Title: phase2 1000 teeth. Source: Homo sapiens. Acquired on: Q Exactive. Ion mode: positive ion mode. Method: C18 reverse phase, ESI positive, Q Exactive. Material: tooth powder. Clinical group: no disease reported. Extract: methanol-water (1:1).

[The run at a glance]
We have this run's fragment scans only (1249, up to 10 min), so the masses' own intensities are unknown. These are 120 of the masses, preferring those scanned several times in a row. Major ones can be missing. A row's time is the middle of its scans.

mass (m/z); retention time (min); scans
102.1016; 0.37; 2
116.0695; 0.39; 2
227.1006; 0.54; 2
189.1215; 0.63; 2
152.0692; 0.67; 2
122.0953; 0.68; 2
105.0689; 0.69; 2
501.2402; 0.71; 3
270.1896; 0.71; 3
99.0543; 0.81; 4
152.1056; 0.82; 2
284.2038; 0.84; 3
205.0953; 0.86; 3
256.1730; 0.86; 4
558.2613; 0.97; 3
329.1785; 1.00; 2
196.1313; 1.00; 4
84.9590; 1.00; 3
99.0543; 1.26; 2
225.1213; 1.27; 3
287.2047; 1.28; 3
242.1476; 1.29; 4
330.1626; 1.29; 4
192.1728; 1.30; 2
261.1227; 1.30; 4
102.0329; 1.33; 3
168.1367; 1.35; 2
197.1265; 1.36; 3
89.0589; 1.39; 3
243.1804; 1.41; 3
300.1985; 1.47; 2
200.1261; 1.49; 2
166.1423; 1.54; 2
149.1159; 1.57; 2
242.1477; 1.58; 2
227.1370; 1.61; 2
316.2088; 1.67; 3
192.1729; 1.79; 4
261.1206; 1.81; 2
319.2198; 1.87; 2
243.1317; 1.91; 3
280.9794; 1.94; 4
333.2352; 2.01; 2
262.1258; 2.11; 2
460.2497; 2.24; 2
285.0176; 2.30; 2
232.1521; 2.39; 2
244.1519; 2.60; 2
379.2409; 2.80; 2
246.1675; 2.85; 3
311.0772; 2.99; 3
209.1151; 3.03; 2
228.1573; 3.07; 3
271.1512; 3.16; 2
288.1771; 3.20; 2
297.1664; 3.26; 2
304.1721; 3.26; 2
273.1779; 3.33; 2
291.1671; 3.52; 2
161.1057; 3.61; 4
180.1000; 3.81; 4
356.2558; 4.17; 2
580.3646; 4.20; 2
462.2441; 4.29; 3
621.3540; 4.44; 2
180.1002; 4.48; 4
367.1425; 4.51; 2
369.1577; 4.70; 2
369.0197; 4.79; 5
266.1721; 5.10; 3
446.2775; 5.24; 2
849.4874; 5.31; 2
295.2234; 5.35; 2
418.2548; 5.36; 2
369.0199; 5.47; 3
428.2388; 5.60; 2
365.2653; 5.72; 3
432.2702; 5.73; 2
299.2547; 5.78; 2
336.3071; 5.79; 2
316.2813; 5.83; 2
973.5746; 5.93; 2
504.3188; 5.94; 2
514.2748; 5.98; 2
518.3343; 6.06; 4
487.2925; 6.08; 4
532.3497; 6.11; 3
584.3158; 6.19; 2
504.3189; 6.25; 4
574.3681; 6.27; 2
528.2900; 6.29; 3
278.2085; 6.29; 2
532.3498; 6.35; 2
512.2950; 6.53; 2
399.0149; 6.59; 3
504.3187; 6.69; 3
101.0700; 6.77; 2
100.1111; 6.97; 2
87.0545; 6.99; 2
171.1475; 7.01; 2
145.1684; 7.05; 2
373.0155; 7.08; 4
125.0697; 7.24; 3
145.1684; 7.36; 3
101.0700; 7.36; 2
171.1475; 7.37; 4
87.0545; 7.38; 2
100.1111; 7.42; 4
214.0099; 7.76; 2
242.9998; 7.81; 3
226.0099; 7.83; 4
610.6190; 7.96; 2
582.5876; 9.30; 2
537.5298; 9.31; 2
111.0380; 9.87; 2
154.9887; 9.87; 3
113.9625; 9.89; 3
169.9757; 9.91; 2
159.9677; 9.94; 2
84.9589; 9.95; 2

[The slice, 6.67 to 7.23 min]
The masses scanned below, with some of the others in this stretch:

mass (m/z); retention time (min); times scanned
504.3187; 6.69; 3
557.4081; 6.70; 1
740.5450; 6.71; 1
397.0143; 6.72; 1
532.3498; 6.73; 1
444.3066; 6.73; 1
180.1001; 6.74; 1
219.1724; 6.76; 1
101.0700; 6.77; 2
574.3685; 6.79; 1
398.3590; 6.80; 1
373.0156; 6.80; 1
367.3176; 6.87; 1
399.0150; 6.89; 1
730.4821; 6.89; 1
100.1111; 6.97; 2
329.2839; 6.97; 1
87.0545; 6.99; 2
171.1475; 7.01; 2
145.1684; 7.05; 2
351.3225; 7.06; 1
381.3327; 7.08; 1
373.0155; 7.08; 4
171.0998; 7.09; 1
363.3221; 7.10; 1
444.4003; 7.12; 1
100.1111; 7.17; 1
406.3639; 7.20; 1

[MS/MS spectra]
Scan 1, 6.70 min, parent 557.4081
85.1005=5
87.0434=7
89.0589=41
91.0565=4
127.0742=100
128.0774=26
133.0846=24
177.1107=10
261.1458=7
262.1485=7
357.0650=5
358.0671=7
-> By mass alone: 133.0846 C6H13O3+, 127.0742 C7H11O2+, 89.0589 C4H9O2+, 87.0434 C4H7O2+, 85.1005 C6H13+. Possible markers: 133.0846 (polyethylene glycol unit), 89.0589 (polyethylene glycol unit).

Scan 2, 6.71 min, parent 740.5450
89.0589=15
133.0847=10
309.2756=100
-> Assigned product ions: 309.2756 C20H37O2+, 133.0847 C6H13O3+, 89.0589 C4H9O2+. Likely formula C38H74O12 ([M+NH4]+, ion C38H78NO12+). Likely class: Fatty Acyls.
Structure candidates for C38H74O12 [M+NH4]+, most likely first:
- CCCCCCCCC=CCCCCCCCC(=O)OCCOCCOCCOCCOCCOCCOCCOCCOCCOCCO (in silico) (0.22)
- none of these (0.78)

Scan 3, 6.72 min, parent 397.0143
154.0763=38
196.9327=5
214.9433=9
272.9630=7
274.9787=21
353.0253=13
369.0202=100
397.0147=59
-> Candidate ion formulas, none certain: C19H14BrN2O3+ 0.27. Mass differences fit CO to 369.0202, CO2 to 353.0253.

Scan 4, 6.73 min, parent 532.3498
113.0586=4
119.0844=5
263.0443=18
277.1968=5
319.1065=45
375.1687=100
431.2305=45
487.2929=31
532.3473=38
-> Tentative composition C31H48NO6+. The selected precursor is its M+2 isotope peak.

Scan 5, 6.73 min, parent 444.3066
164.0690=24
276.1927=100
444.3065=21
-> Assigned ions: 276.1927 C17H26NO2+, 164.0690 C9H10NO2+. Ion formula C27H42NO4+; adduct and structure open.

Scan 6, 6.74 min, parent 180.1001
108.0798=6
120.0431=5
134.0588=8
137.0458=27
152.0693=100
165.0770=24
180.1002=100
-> Fragments: 152.0693 C8H10NO2+, 134.0588 C8H8NO+, 120.0431 C7H6NO+, 108.0798 C7H10N+. Tentatively ethyl 4-(methylamino)benzoate, CCOC(=O)c1ccc(NC)cc1 (C10H13NO2, [M+H]+). Likely class: Benzene and substituted derivatives.
Structure candidates for C10H13NO2 [M+H]+, most likely first:
- ethyl 4-(methylamino)benzoate, CCOC(=O)c1ccc(NC)cc1 (0.54)
- none of these (0.46)

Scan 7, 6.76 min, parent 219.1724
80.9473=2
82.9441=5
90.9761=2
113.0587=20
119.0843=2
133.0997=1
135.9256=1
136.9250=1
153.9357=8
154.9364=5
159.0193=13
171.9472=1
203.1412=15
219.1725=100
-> Peaks explained: 203.1412 C14H19O+, 133.0997 C10H13+, 119.0843 C9H11+. Ion formula C15H23O+; adduct and structure open.

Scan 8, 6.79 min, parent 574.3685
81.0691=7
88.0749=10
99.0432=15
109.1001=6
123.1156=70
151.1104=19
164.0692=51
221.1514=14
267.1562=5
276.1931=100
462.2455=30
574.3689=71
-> Likely formula C33H51NO7 ([M+H]+, ion C33H52NO7+).

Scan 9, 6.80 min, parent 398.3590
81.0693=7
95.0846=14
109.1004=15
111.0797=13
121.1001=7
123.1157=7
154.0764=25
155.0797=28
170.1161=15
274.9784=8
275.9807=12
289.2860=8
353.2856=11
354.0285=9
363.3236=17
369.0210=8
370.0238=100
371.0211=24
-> Fragments: 363.3236 C24H43O2+, 289.2860 C21H37+, 170.1161 C9H16NO2+, 111.0797 C7H11O+, 109.1004 C8H13+, 95.0846 C7H11+. Tentative composition C24H48NO3+.

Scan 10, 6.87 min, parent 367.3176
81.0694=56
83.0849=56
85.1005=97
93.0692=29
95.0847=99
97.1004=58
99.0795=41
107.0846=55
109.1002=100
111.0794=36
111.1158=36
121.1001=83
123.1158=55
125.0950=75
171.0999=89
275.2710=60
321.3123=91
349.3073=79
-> Assigned ions: 109.1002 C8H13+, 95.0847 C7H11+. Ion formula C23H43O3+; adduct and structure open.

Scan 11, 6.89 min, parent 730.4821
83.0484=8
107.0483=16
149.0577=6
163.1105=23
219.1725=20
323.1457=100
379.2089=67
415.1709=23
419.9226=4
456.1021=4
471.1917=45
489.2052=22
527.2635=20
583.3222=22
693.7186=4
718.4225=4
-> Peaks explained: 415.1709 C23H27O7+, 379.2089 C21H31O6+, 323.1457 C17H23O6+, 163.1105 C11H15O+. Likely formula C42H64O9 ([M+NH4]+, ion C42H68NO9+). Likely class: Benzene and substituted derivatives.
Structure candidates for C42H64O9 [M+NH4]+, most likely first:
- CCC(=O)OCC(CO)(COC(=O)CCc1cc(C(C)(C)C)c(O)c(C(C)(C)C)c1)COC(=O)CCc1cc(C(C)(C)C)c(O)c(C(C)(C)C)c1 (in silico) (0.12)
- CC(C)(C)c1cc(CCC(=O)OCC(CO)(COCC2CO2)COC(=O)CCc2cc(C(C)(C)C)c(O)c(C(C)(C)C)c2)cc(C(C)(C)C)c1O (in silico) (0.08)
- none of these (0.80)

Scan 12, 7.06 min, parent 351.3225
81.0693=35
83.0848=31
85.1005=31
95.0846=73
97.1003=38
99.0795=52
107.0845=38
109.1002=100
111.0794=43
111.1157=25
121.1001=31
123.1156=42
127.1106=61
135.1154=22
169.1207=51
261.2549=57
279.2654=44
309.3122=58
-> Ion formula C23H43O2+; adduct and structure open.

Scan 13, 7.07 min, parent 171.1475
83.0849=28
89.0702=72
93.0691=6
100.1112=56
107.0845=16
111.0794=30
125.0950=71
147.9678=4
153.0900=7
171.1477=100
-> Fragment formulas: 125.0950 C8H13O+, 111.0794 C7H11O+, 100.1112 C6H14N+, 89.0702 C3H9N2O+. Likely formula C9H18N2O ([M+H]+, ion C9H19N2O+).

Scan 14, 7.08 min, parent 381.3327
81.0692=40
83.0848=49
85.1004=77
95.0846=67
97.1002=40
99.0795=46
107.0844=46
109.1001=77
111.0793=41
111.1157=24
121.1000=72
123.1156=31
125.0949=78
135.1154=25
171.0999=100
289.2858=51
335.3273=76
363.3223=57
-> Assigned ions: 171.0999 C9H15O3+, 125.0949 C8H13O+. Ion formula C24H45O3+; adduct and structure open.

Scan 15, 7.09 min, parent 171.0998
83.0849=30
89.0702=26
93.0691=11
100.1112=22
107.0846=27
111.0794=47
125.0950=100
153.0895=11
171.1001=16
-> Fragments: 125.0950 C8H13O+, 111.0794 C7H11O+, 83.0849 C6H11+. Ion formula C9H15O3+; adduct and structure open. Likely class: Lactones.

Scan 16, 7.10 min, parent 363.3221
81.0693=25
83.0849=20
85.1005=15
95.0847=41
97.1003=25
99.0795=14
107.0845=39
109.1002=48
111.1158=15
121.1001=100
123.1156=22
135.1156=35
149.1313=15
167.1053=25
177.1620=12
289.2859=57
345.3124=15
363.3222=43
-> Fragment formulas: 289.2859 C21H37+, 121.1001 C9H13+, 109.1002 C8H13+. Ion formula C24H43O2+; adduct and structure open.

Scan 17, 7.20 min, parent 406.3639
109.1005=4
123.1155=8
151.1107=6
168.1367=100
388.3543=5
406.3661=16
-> Peaks explained: 388.3543 C26H46NO+, 168.1367 C10H18NO+, 151.1107 C10H15O+, 123.1155 C9H15+. Likely formula C26H47NO2 ([M+H]+, ion C26H48NO2+).
Structure candidates for C26H47NO2 [M+H]+, most likely first:
- CCCCCCCCCCCCCCCC(=O)NC1C(=O)C2(C)CCC1C2(C)C (in silico) (0.18)
- N-[(2Z)-3,7-dimethylocta-2,6-dienoyl]hexadecanamide, CCCCCCCCCCCCCCCC(=O)NC(=O)C=C(C)CCC=C(C)C (0.10)
- none of these (0.72)

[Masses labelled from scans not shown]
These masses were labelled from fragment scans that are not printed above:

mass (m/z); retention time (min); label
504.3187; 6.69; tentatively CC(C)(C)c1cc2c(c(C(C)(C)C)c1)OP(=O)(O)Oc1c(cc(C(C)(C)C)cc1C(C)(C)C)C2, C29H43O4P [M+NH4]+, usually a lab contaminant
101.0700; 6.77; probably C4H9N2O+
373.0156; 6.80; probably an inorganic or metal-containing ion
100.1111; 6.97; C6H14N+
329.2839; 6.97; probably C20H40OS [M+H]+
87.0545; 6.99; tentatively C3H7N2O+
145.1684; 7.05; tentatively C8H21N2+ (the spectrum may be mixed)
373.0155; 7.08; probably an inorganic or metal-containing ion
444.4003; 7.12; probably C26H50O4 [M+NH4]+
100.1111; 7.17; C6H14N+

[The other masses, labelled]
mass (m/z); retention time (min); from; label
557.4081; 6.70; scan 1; unknown
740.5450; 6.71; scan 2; probably C38H74O12 [M+NH4]+
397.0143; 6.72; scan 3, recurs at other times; unknown (perhaps background, or a peak's tail)
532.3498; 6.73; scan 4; perhaps an isotope peak of C31H48NO6+
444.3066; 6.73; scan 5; C27H42NO4+
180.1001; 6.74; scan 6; tentatively ethyl 4-(methylamino)benzoate, C10H13NO2 [M+H]+
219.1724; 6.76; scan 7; probably C15H23O+
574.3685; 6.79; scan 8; probably C33H51NO7 [M+H]+
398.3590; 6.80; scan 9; tentatively C24H48NO3+
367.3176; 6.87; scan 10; C23H43O3+
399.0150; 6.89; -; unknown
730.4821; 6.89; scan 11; probably C42H64O9 [M+NH4]+
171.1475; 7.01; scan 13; probably C9H18N2O [M+H]+
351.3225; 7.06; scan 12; C23H43O2+
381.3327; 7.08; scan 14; C24H45O3+
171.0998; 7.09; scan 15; C9H15O3+
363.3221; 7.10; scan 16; C24H43O2+
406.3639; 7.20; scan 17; probably C26H47NO2 [M+H]+